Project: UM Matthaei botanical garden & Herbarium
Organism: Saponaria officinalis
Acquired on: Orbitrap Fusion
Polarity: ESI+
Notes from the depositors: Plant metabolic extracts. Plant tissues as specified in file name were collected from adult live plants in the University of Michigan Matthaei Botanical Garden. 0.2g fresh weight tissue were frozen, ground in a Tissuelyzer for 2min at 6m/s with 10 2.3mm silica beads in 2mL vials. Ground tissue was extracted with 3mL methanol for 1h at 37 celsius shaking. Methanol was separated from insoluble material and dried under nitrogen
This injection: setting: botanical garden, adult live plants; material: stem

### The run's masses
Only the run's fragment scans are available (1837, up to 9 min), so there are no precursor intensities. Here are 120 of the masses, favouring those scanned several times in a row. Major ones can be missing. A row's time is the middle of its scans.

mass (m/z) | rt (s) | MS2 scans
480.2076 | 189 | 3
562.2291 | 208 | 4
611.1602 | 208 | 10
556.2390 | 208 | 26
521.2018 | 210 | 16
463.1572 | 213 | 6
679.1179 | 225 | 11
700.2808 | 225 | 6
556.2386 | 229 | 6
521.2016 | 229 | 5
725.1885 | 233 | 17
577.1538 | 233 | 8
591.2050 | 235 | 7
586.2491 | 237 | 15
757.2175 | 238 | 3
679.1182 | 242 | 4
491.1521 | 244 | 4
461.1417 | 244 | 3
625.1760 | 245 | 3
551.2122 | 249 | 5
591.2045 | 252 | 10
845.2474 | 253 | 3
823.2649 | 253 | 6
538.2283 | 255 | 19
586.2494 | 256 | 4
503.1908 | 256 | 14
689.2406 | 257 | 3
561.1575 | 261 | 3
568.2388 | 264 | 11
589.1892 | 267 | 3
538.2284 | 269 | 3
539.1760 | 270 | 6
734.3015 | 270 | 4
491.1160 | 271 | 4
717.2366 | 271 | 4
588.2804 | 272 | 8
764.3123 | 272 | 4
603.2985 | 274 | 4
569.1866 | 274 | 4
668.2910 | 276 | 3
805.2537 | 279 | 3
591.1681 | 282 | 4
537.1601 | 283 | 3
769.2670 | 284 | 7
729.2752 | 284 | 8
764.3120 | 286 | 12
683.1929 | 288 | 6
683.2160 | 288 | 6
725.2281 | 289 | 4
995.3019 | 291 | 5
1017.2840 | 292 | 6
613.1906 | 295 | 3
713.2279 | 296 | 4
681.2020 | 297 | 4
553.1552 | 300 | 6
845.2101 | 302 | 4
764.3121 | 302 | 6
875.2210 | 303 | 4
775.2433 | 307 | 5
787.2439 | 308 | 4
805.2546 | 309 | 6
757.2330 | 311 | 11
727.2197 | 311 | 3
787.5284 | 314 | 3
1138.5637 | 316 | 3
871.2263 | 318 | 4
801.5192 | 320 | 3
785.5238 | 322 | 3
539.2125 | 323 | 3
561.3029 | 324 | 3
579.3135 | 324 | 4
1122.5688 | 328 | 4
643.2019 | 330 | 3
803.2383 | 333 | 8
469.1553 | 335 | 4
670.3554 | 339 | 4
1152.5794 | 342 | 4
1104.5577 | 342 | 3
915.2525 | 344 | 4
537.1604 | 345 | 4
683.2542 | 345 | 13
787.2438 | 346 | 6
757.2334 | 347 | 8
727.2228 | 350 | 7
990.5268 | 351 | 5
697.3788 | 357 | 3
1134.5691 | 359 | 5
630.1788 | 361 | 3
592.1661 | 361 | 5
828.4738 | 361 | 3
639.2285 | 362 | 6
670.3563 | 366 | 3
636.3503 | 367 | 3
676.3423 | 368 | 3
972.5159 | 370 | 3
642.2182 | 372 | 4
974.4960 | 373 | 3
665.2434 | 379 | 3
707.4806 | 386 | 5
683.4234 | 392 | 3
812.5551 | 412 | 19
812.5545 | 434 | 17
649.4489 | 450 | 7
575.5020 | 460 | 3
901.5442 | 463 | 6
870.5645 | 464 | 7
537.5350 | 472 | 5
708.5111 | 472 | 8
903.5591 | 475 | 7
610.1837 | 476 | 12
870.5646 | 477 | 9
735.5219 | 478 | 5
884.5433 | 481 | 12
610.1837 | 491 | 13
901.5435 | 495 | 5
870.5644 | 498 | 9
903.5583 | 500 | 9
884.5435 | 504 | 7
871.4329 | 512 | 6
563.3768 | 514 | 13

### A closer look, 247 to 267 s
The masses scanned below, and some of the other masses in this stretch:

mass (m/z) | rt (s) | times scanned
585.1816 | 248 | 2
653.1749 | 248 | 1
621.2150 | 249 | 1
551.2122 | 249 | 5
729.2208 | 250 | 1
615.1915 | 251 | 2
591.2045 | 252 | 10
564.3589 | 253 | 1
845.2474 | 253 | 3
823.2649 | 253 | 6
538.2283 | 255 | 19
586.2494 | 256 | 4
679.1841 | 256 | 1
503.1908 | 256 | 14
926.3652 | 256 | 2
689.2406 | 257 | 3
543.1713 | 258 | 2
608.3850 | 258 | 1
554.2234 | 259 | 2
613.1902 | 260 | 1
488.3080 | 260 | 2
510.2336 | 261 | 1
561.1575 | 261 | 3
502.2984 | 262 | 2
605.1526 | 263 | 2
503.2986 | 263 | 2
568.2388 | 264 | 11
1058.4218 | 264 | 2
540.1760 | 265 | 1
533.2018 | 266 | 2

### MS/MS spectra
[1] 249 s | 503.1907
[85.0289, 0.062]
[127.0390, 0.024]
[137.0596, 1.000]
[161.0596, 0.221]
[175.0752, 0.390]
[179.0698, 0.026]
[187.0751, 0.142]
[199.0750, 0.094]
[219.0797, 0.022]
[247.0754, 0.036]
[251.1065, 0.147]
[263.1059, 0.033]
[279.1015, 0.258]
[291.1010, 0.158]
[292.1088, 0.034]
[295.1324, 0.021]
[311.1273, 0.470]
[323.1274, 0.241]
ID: Ion formula C26H31O10+; adduct and structure open. (p = 1.00).
Fragment ions: 85.0289 C4H5O2+ | 137.0596 C8H9O2+ | 161.0596 C10H9O2+ | 175.0752 C11H11O2+ | 187.0751 C12H11O2+ | 199.0750 C13H11O2+ | 251.1065 C17H15O2+ | 279.1015 C18H15O3+ | 291.1010 C19H15O3+ | 311.1273 C19H19O4+ | 323.1274 C20H19O4+

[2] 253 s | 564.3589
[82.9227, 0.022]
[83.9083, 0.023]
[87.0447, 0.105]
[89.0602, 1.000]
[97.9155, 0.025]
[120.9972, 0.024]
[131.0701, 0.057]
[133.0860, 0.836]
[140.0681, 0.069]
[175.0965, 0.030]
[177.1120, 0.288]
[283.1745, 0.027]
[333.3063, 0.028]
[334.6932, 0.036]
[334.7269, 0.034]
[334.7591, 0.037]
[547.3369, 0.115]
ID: C24H50O13, seen as [M+NH4]+; assigned to dodecaethylene glycol, OCCOCCOCCOCCOCCOCCOCCOCCOCCOCCOCCOCCO. (p = 0.96). Likely class: Organooxygen compounds.
Fragment ions: 87.0447 C4H7O2+ | 89.0602 C4H9O2+ (*CCOCCO) | 131.0701 C6H11O3+ | 133.0860 C6H13O3+ (*CCOCCOCCO) | 177.1120 C8H17O4+ (*CCOCCOCCOCCO)
Ranked candidates for C24H50O13 [M+NH4]+: dodecaethylene glycol, OCCOCCOCCOCCOCCOCCOCCOCCOCCOCCOCCOCCO, p=0.96 | something else, p=0.04

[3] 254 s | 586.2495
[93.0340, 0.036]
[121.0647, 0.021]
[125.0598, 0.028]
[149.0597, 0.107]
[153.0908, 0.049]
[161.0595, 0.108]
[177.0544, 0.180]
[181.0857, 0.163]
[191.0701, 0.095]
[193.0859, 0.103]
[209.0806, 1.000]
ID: [M+NH4]+ of C27H36O13; a weak lead is Citrusin B, COc1cc(C(O)C(CO)Oc2c(OC)cc(C=CCO)cc2OC)ccc1OC1OC(CO)C(O)C(O)C1O or something close to it. (p = 0.52).
Fragment ions: 149.0597 C9H9O2+ | 153.0908 C9H13O2+ | 161.0595 C10H9O2+ | 177.0544 C10H9O3+ | 181.0857 C10H13O3+ | 191.0701 C11H11O3+ | 193.0859 C11H13O3+ | 209.0806 C11H13O4+
Ranked candidates for C27H36O13 [M+NH4]+: Citrusin B, COc1cc(C(O)C(CO)Oc2c(OC)cc(C=CCO)cc2OC)ccc1OC1OC(CO)C(O)C(O)C1O, p=0.30 | Guaiacylglycerol beta-sinapyl ether 7-O-glucoside, COc1cc(C(OC2OC(CO)C(O)C(O)C2O)C(CO)Oc2c(OC)cc(C=CCO)cc2OC)ccc1O, p=0.11 | COc1cc(C(O)C(CO)Oc2c(OC)cc(C=CCOC3OC(CO)C(O)C(O)C3O)cc2OC)ccc1O, p=0.03 | something else, p=0.56

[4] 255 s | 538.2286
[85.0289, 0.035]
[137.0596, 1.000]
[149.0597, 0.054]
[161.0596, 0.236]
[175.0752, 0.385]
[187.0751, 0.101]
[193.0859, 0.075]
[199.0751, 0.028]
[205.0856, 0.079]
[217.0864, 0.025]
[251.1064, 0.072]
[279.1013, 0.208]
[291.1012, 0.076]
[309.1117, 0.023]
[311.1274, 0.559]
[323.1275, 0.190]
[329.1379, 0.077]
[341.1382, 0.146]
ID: [M+NH4]+, C26H32O11, COc1cc(C2Oc3c(OC)cc(C=CCO)cc3C2CO)ccc1OC1OC(CO)C(O)C(O)C1O, Dehydrodiconiferyl alcohol 4-O-beta-D-glucopyranoside [level 2] No standard was run, so an isomer is possible. Class: 2-arylbenzofuran flavonoids.
Fragment ions: 85.0289 C4H5O2+ | 137.0596 C8H9O2+ | 149.0597 C9H9O2+ | 161.0596 C10H9O2+ | 175.0752 C11H11O2+ | 187.0751 C12H11O2+ | 193.0859 C11H13O3+ | 199.0751 C13H11O2+ | 205.0856 C12H13O3+ | 217.0864 C13H13O3+ | 251.1064 C17H15O2+ | 279.1013 C18H15O3+ | 291.1012 C19H15O3+ | 311.1274 C19H19O4+ | 329.1379 C19H21O5+ | 341.1382 C20H21O5+

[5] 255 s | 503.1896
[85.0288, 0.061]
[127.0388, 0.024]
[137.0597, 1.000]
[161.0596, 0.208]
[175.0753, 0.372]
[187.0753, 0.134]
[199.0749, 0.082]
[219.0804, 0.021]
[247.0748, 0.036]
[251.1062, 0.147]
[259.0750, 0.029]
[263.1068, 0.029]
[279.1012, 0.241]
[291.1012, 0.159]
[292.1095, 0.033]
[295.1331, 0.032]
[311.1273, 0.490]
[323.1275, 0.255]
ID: Comes out with scan 4, and the two masses fit one molecule, C26H32O11, as [M+NH4]+ there and [M+H-H2O]+ here. So this ion is probably C26H31O10+.
Fragment ions: 85.0288 C4H5O2+ | 137.0597 C8H9O2+ | 161.0596 C10H9O2+ | 175.0753 C11H11O2+ | 187.0753 C12H11O2+ | 199.0749 C13H11O2+ | 251.1062 C17H15O2+ | 279.1012 C18H15O3+ | 291.1012 C19H15O3+ | 311.1273 C19H19O4+ | 323.1275 C20H19O4+

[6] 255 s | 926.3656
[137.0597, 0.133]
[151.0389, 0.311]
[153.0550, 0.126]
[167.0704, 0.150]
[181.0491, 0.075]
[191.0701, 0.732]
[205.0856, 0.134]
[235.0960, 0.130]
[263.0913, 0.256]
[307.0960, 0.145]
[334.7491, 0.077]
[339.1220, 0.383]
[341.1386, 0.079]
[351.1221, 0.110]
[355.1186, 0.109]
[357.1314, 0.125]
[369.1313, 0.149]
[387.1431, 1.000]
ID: Likely formula C43H56O21 ([M+NH4]+, ion C43H60NO21+). (p = 0.95).
Fragment ions: 137.0597 C8H9O2+ | 151.0389 C8H7O3+ | 153.0550 C8H9O3+ | 167.0704 C9H11O3+ | 181.0491 C9H9O4+ | 191.0701 C11H11O3+ | 205.0856 C12H13O3+ | 235.0960 C13H15O4+ | 263.0913 C14H15O5+ | 307.0960 C19H15O4+ | 339.1220 C20H19O5+ | 341.1386 C20H21O5+ | 351.1221 C21H19O5+ | 355.1186 C20H19O6+ | 387.1431 C21H23O7+
Ranked candidates for C43H56O21 [M+NH4]+: COc1cc(C(O)C(CO)Oc2c(OC)cc(C3OCC4C(c5ccc(OC6OC(CO)C(O)C(O)C6O)c(OC)c5)OCC34)cc2OC)ccc1OC1OC(CO)C(O)C(O)C1O, p=0.11 | something else, p=0.89

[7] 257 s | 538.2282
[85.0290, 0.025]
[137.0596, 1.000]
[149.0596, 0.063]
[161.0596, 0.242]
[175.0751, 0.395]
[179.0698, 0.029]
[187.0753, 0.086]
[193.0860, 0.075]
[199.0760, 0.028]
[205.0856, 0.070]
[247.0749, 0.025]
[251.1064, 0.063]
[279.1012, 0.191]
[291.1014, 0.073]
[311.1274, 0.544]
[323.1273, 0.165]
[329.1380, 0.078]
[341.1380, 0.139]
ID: C26H32O11, seen as [M+NH4]+. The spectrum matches Dehydrodiconiferyl alcohol 4-O-beta-D-glucopyranoside, COc1cc(C2Oc3c(OC)cc(C=CCO)cc3C2CO)ccc1OC1OC(CO)C(O)C(O)C1O (MSI level 2). A positional isomer or stereoisomer could give the same spectrum. (2-arylbenzofuran flavonoids).
Fragment ions: 85.0290 C4H5O2+ | 137.0596 C8H9O2+ | 149.0596 C9H9O2+ | 161.0596 C10H9O2+ | 175.0751 C11H11O2+ | 187.0753 C12H11O2+ | 193.0860 C11H13O3+ | 199.0760 C13H11O2+ | 205.0856 C12H13O3+ | 247.0749 C17H11O2+ | 251.1064 C17H15O2+ | 279.1012 C18H15O3+ | 291.1014 C19H15O3+ | 311.1274 C19H19O4+ | 329.1380 C19H21O5+ | 341.1380 C20H21O5+

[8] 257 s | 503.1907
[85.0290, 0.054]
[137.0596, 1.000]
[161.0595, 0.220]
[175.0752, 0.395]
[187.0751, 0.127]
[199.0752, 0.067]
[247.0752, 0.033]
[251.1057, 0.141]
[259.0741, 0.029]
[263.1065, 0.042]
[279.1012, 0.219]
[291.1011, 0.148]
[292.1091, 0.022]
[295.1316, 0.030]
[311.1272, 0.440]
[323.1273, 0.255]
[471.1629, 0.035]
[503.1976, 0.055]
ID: Appears at about the same time as scan 4, and together they fit one molecule, C26H32O11, as [M+NH4]+ there and [M+H-H2O]+ here. So this ion is probably C26H31O10+.
Fragment ions: 85.0290 C4H5O2+ | 137.0596 C8H9O2+ | 161.0595 C10H9O2+ | 175.0752 C11H11O2+ | 187.0751 C12H11O2+ | 199.0752 C13H11O2+ | 251.1057 C17H15O2+ | 263.1065 C18H15O2+ | 279.1012 C18H15O3+ | 291.1011 C19H15O3+ | 311.1272 C19H19O4+ | 323.1273 C20H19O4+

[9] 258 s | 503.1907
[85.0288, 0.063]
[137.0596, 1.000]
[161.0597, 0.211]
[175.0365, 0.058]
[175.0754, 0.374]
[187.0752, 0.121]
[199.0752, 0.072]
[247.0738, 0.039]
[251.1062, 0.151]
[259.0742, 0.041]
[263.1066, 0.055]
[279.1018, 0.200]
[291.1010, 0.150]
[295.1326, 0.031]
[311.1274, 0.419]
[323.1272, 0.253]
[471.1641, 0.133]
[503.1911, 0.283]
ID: Elutes with scan 4, and the two masses fit one molecule, C26H32O11, as [M+NH4]+ there and [M+H-H2O]+ here. The ion is then C26H31O10+.
Fragment ions: 85.0288 C4H5O2+ | 137.0596 C8H9O2+ | 161.0597 C10H9O2+ | 175.0754 C11H11O2+ | 187.0752 C12H11O2+ | 199.0752 C13H11O2+ | 251.1062 C17H15O2+ | 263.1066 C18H15O2+ | 279.1018 C18H15O3+ | 291.1010 C19H15O3+ | 311.1274 C19H19O4+ | 323.1272 C20H19O4+ | 471.1641 C25H27O9+ loss of CH4O | 503.1911 precursor

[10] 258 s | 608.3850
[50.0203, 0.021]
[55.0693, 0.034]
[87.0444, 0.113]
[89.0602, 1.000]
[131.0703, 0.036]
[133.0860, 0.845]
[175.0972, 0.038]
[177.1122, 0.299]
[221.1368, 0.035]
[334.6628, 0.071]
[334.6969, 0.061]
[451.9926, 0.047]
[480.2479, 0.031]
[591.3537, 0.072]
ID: Level 3: C26H54O14 | [M+NH4]+ | HO-PEG13-OH or isomer | OCCOCCOCCOCCOCCOCCOCCOCCOCCOCCOCCOCCOCCO.
Fragment ions: 87.0444 C4H7O2+ | 89.0602 C4H9O2+ | 133.0860 C6H13O3+ | 177.1122 C8H17O4+

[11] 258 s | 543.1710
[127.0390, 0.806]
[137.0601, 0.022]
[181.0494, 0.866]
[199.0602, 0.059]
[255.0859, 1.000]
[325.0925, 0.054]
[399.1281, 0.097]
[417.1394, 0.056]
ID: The ion is best explained as C24H31O14+.
Fragment ions: 181.0494 C9H9O4+ | 199.0602 C9H11O5+ | 255.0859 C12H15O6+ | 325.0925 C15H17O8+ | 399.1281 C18H23O10+ | 417.1394 C18H25O11+

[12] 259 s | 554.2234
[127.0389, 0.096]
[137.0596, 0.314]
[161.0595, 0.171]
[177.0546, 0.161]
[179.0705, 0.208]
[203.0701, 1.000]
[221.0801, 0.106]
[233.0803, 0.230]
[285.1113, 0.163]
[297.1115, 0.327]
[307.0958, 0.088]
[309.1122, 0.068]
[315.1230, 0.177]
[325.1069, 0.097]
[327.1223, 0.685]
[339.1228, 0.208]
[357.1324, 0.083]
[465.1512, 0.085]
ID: Likely formula C26H32O12 ([M+NH4]+, ion C26H36NO12+). (p = 0.99).
Fragment ions: 137.0596 C8H9O2+ | 161.0595 C10H9O2+ | 177.0546 C10H9O3+ | 179.0705 C10H11O3+ | 203.0701 C12H11O3+ | 221.0801 C12H13O4+ | 233.0803 C13H13O4+ | 285.1113 C17H17O4+ | 297.1115 C18H17O4+ | 315.1230 C18H19O5+ | 327.1223 C19H19O5+ | 357.1324 C20H21O6+

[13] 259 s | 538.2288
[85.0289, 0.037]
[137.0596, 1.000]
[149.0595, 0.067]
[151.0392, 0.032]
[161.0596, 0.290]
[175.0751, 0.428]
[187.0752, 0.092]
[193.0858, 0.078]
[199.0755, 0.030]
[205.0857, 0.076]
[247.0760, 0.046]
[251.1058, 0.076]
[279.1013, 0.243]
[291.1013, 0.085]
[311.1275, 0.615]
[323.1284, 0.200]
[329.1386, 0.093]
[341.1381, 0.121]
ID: Level 3: C26H32O11 | [M+NH4]+ | Dehydrodiconiferyl alcohol 4-O-beta-D-glucopyranoside or isomer | COc1cc(C2Oc3c(OC)cc(C=CCO)cc3C2CO)ccc1OC1OC(CO)C(O)C(O)C1O. Belongs to Phenylpropanoids and polyketides / 2-arylbenzofuran flavonoids.
Fragment ions: 85.0289 C4H5O2+ | 137.0596 C8H9O2+ | 149.0595 C9H9O2+ | 151.0392 C8H7O3+ | 161.0596 C10H9O2+ | 175.0751 C11H11O2+ | 187.0752 C12H11O2+ | 193.0858 C11H13O3+ | 199.0755 C13H11O2+ | 205.0857 C12H13O3+ | 247.0760 C17H11O2+ | 251.1058 C17H15O2+ | 279.1013 C18H15O3+ | 291.1013 C19H15O3+ | 311.1275 C19H19O4+ | 329.1386 C19H21O5+ | 341.1381 C20H21O5+

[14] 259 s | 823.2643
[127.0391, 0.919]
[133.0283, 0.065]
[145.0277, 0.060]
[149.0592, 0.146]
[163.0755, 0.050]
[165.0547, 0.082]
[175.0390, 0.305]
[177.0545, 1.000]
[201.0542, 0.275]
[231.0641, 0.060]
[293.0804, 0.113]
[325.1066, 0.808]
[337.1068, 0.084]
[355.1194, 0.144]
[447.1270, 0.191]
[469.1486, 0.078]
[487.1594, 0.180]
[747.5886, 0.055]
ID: Best ion formula, uncertain: C38H47O20+. (p = 0.58).
Fragment ions: 133.0283 C8H5O2+ | 145.0277 C9H5O2+ | 149.0592 C9H9O2+ | 163.0755 C10H11O2+ | 165.0547 C9H9O3+ | 175.0390 C10H7O3+ | 177.0545 C10H9O3+ | 201.0542 C12H9O3+ | 293.0804 C18H13O4+ | 325.1066 C19H17O5+ | 337.1068 C20H17O5+ | 469.1486 C25H25O9+ | 487.1594 C25H27O10+

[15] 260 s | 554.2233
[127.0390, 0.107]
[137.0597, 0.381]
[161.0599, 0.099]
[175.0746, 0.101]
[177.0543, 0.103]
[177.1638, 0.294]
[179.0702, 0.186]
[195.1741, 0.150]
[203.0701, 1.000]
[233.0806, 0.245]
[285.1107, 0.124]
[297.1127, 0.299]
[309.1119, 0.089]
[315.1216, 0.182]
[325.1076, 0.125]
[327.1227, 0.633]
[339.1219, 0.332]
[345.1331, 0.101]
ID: Likely formula C26H32O12 ([M+NH4]+, ion C26H36NO12+). (p = 0.98).
Fragment ions: 137.0597 C8H9O2+ | 161.0599 C10H9O2+ | 175.0746 C11H11O2+ | 177.0543 C10H9O3+ | 177.1638 C13H21+ | 179.0702 C10H11O3+ | 195.1741 C13H23O+ | 203.0701 C12H11O3+ | 233.0806 C13H13O4+ | 297.1127 C18H17O4+ | 327.1227 C19H19O5+ | 345.1331 C19H21O6+

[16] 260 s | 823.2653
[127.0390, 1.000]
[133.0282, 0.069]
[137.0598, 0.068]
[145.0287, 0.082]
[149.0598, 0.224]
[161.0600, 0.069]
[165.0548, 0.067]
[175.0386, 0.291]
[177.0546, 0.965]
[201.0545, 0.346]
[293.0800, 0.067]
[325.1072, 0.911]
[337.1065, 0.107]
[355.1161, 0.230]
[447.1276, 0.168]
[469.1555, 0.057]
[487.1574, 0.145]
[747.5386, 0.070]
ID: Best ion formula, uncertain: C38H47O20+. (p = 0.58).
Fragment ions: 133.0282 C8H5O2+ | 137.0598 C8H9O2+ | 145.0287 C9H5O2+ | 149.0598 C9H9O2+ | 161.0600 C10H9O2+ | 165.0548 C9H9O3+ | 175.0386 C10H7O3+ | 177.0546 C10H9O3+ | 201.0545 C12H9O3+ | 293.0800 C18H13O4+ | 325.1072 C19H17O5+ | 337.1065 C20H17O5+ | 447.1276 C22H23O10+ | 469.1555 C18H29O14+

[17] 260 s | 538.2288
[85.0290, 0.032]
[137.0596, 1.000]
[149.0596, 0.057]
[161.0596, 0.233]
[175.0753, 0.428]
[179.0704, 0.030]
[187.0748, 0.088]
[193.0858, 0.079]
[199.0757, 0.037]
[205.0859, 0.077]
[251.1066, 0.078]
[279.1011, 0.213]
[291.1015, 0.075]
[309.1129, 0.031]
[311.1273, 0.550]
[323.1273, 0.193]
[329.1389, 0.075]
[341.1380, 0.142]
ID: [M+NH4]+ of C26H32O11; a weak lead is COc1cc(C2Oc3c(OC)cc(C=CCO)cc3C2COC2OC(CO)C(O)C(O)C2O)ccc1O or something close to it. (p = 0.51). Likely class: 2-arylbenzofuran flavonoids.
Fragment ions: 137.0596 C8H9O2+ | 149.0596 C9H9O2+ | 161.0596 C10H9O2+ | 175.0753 C11H11O2+ | 187.0748 C12H11O2+ | 193.0858 C11H13O3+ | 205.0859 C12H13O3+ | 251.1066 C17H15O2+ | 279.1011 C18H15O3+ | 291.1015 C19H15O3+ | 311.1273 C19H19O4+ | 329.1389 C19H21O5+ | 341.1380 C20H21O5+

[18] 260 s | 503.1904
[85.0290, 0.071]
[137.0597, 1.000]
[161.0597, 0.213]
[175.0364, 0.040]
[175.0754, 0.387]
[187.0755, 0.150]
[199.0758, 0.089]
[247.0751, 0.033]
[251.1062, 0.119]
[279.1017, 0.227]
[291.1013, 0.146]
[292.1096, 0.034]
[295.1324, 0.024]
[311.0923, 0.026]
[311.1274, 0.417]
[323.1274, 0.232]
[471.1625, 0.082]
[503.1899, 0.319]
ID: Elutes with scan 4, and the two masses fit one molecule, C26H32O11, as [M+NH4]+ there and [M+H-H2O]+ here. The ion is then C26H31O10+.
Fragment ions: 85.0290 C4H5O2+ | 137.0597 C8H9O2+ | 161.0597 C10H9O2+ | 175.0754 C11H11O2+ | 187.0755 C12H11O2+ | 199.0758 C13H11O2+ | 251.1062 C17H15O2+ | 279.1017 C18H15O3+ | 291.1013 C19H15O3+ | 311.1274 C19H19O4+ | 323.1274 C20H19O4+ | 503.1899 precursor

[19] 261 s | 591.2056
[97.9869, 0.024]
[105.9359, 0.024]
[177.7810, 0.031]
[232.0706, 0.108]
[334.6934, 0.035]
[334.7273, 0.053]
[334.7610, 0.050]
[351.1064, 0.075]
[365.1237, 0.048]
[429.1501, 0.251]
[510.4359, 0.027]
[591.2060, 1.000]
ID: Comes out with scan 3, and together they fit one molecule, C27H36O13, as [M+NH4]+ there and [M+Na]+ here. So this ion is probably C27H36NaO13+.

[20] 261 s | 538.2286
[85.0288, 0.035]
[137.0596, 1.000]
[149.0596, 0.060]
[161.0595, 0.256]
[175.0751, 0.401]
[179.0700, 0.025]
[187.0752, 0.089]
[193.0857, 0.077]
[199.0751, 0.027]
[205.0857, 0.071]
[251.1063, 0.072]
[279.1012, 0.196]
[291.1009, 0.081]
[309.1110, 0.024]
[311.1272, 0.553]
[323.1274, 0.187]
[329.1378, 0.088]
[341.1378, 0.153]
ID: [M+NH4]+ of C26H32O11; a weak lead is COc1cc(C2Oc3c(OC)cc(C=CCO)cc3C2COC2OC(CO)C(O)C(O)C2O)ccc1O or something close to it. (p = 0.51).
Fragment ions: 137.0596 C8H9O2+ | 149.0596 C9H9O2+ | 161.0595 C10H9O2+ | 175.0751 C11H11O2+ | 187.0752 C12H11O2+ | 193.0857 C11H13O3+ | 205.0857 C12H13O3+ | 251.1063 C17H15O2+ | 279.1012 C18H15O3+ | 291.1009 C19H15O3+ | 311.1272 C19H19O4+ | 329.1378 C19H21O5+ | 341.1378 C20H21O5+

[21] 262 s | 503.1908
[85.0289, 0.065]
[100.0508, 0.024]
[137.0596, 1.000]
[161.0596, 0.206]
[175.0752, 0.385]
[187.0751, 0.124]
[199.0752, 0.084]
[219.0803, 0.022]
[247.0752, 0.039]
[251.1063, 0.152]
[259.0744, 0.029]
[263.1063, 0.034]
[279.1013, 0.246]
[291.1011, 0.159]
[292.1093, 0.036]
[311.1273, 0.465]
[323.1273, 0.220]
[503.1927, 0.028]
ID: Elutes with scan 4, and the two masses fit one molecule, C26H32O11, as [M+NH4]+ there and [M+H-H2O]+ here. So this ion is probably C26H31O10+.
Fragment ions: 85.0289 C4H5O2+ | 137.0596 C8H9O2+ | 161.0596 C10H9O2+ | 175.0752 C11H11O2+ | 187.0751 C12H11O2+ | 199.0752 C13H11O2+ | 251.1063 C17H15O2+ | 279.1013 C18H15O3+ | 291.1011 C19H15O3+ | 311.1273 C19H19O4+ | 323.1273 C20H19O4+ | 503.1927 precursor

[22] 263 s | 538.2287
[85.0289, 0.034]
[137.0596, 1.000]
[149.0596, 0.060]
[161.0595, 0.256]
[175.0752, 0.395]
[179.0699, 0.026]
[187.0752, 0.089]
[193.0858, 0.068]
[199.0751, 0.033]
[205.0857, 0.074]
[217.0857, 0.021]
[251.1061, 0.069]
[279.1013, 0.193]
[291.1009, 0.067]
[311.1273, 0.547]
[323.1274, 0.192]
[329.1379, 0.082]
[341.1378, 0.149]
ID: Putatively Dehydrodiconiferyl alcohol 4-O-beta-D-glucopyranoside (C26H32O11, [M+NH4]+): COc1cc(C2Oc3c(OC)cc(C=CCO)cc3C2CO)ccc1OC1OC(CO)C(O)C(O)C1O No standard was run, so an isomer is possible. Belongs to Phenylpropanoids and polyketides / 2-arylbenzofuran flavonoids.
Fragment ions: 85.0289 C4H5O2+ | 137.0596 C8H9O2+ | 149.0596 C9H9O2+ | 161.0595 C10H9O2+ | 175.0752 C11H11O2+ | 187.0752 C12H11O2+ | 193.0858 C11H13O3+ | 199.0751 C13H11O2+ | 205.0857 C12H13O3+ | 217.0857 C13H13O3+ | 251.1061 C17H15O2+ | 279.1013 C18H15O3+ | 291.1009 C19H15O3+ | 311.1273 C19H19O4+ | 329.1379 C19H21O5+ | 341.1378 C20H21O5+

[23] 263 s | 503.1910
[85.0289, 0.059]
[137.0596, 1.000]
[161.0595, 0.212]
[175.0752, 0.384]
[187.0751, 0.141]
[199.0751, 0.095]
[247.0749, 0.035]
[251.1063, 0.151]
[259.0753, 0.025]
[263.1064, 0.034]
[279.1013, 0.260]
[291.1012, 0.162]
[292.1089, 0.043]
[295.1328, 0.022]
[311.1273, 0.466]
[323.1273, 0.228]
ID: Comes out with scan 4, and together they fit one molecule, C26H32O11, as [M+NH4]+ there and [M+H-H2O]+ here. So this ion is probably C26H31O10+.
Fragment ions: 85.0289 C4H5O2+ | 137.0596 C8H9O2+ | 161.0595 C10H9O2+ | 175.0752 C11H11O2+ | 187.0751 C12H11O2+ | 199.0751 C13H11O2+ | 251.1063 C17H15O2+ | 279.1013 C18H15O3+ | 291.1012 C19H15O3+ | 311.1273 C19H19O4+ | 323.1273 C20H19O4+

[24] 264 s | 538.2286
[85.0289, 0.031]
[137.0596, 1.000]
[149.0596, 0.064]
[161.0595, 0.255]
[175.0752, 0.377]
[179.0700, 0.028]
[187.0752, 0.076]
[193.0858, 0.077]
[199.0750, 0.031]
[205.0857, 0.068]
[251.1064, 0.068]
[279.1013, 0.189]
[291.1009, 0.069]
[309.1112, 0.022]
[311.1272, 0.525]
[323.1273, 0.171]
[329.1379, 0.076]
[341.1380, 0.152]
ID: C26H32O11, seen as [M+NH4]+. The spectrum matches Dehydrodiconiferyl alcohol 4-O-beta-D-glucopyranoside, COc1cc(C2Oc3c(OC)cc(C=CCO)cc3C2CO)ccc1OC1OC(CO)C(O)C(O)C1O (MSI level 2). Regioisomers cannot be ruled out by MS2.
Fragment ions: 85.0289 C4H5O2+ | 137.0596 C8H9O2+ | 149.0596 C9H9O2+ | 161.0595 C10H9O2+ | 175.0752 C11H11O2+ | 187.0752 C12H11O2+ | 193.0858 C11H13O3+ | 199.0750 C13H11O2+ | 205.0857 C12H13O3+ | 251.1064 C17H15O2+ | 279.1013 C18H15O3+ | 291.1009 C19H15O3+ | 311.1272 C19H19O4+ | 329.1379 C19H21O5+ | 341.1380 C20H21O5+

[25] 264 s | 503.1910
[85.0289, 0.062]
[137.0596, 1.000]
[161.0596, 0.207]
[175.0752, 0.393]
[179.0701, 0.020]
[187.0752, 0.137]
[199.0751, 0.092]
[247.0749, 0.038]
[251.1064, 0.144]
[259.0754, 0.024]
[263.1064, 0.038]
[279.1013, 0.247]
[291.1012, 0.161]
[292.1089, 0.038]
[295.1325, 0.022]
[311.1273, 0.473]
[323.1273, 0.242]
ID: Appears at about the same time as scan 4, and together they fit one molecule, C26H32O11, as [M+NH4]+ there and [M+H-H2O]+ here. The ion is then C26H31O10+.
Fragment ions: 85.0289 C4H5O2+ | 137.0596 C8H9O2+ | 161.0596 C10H9O2+ | 175.0752 C11H11O2+ | 187.0752 C12H11O2+ | 199.0751 C13H11O2+ | 251.1064 C17H15O2+ | 279.1013 C18H15O3+ | 291.1012 C19H15O3+ | 311.1273 C19H19O4+ | 323.1273 C20H19O4+

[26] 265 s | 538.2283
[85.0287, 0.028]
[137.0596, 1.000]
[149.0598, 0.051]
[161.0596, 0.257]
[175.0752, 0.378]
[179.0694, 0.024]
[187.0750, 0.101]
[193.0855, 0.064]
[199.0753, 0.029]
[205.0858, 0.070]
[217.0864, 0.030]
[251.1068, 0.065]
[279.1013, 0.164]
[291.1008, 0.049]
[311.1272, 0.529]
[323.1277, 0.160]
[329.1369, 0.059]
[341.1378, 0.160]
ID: Formula C26H32O11, ion [M+NH4]+. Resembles Dehydrodiconiferyl alcohol 4-O-beta-D-glucopyranoside (COc1cc(C2Oc3c(OC)cc(C=CCO)cc3C2CO)ccc1OC1OC(CO)C(O)C(O)C1O) but not peak for peak; possibly an isomer.
Fragment ions: 85.0287 C4H5O2+ | 137.0596 C8H9O2+ | 149.0598 C9H9O2+ | 161.0596 C10H9O2+ | 175.0752 C11H11O2+ | 187.0750 C12H11O2+ | 193.0855 C11H13O3+ | 199.0753 C13H11O2+ | 205.0858 C12H13O3+ | 217.0864 C13H13O3+ | 251.1068 C17H15O2+ | 279.1013 C18H15O3+ | 291.1008 C19H15O3+ | 311.1272 C19H19O4+ | 341.1378 C20H21O5+

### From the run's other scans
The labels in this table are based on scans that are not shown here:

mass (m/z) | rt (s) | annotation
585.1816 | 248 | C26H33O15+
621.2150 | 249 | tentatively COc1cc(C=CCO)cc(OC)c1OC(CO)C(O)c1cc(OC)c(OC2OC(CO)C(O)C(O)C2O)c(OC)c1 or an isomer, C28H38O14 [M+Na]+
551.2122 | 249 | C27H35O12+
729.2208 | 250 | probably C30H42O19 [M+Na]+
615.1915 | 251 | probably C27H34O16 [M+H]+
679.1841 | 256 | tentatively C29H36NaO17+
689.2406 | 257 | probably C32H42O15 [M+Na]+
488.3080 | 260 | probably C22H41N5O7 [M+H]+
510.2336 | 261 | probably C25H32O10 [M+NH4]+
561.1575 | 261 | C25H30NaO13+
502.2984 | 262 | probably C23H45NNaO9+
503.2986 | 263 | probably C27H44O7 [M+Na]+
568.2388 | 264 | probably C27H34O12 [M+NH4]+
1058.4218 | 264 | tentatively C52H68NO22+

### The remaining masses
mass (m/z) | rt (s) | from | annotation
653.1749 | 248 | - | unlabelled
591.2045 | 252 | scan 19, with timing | probably [M+Na]+ of the molecule that gives 586.2494 (tentatively Citrusin B or an isomer)
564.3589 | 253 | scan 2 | dodecaethylene glycol, C24H50O13 [M+NH4]+, usually a lab contaminant
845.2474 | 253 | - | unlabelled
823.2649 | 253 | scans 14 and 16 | tentatively C38H47O20+
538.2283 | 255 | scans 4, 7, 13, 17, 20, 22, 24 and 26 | putatively Dehydrodiconiferyl alcohol 4-O-beta-D-glucopyranoside or an isomer, C26H32O11 [M+NH4]+
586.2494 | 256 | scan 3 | tentatively Citrusin B or an isomer, C27H36O13 [M+NH4]+
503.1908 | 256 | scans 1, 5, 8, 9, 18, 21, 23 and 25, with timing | probably [M+H-H2O]+ of the molecule that gives 538.2283 (C26H32O11)
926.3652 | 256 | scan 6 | probably C43H56O21 [M+NH4]+
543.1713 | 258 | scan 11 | C24H31O14+
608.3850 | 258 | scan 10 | tentatively HO-PEG13-OH or an isomer, C26H54O14 [M+NH4]+, usually a lab contaminant
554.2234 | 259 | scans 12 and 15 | probably C26H32O12 [M+NH4]+
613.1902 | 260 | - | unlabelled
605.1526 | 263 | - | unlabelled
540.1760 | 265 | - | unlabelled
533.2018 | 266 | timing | probably [M+H-H2O]+ of the molecule that gives 568.2388 (C27H34O12)

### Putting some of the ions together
- At 255 s, 2 masses probably come from one molecule, putatively Dehydrodiconiferyl alcohol 4-O-beta-D-glucopyranoside or an isomer (C26H32O11): 538.2283 [M+NH4]+ and 503.1908 [M+H-H2O]+.
- At 256 s, 2 masses probably come from one molecule, tentatively Citrusin B or an isomer (C27H36O13): 586.2494 [M+NH4]+ and 591.2045 [M+Na]+.
- At 264 s, 2 masses probably come from one molecule, C27H34O12: 568.2388 [M+NH4]+ and 533.2018 [M+H-H2O]+.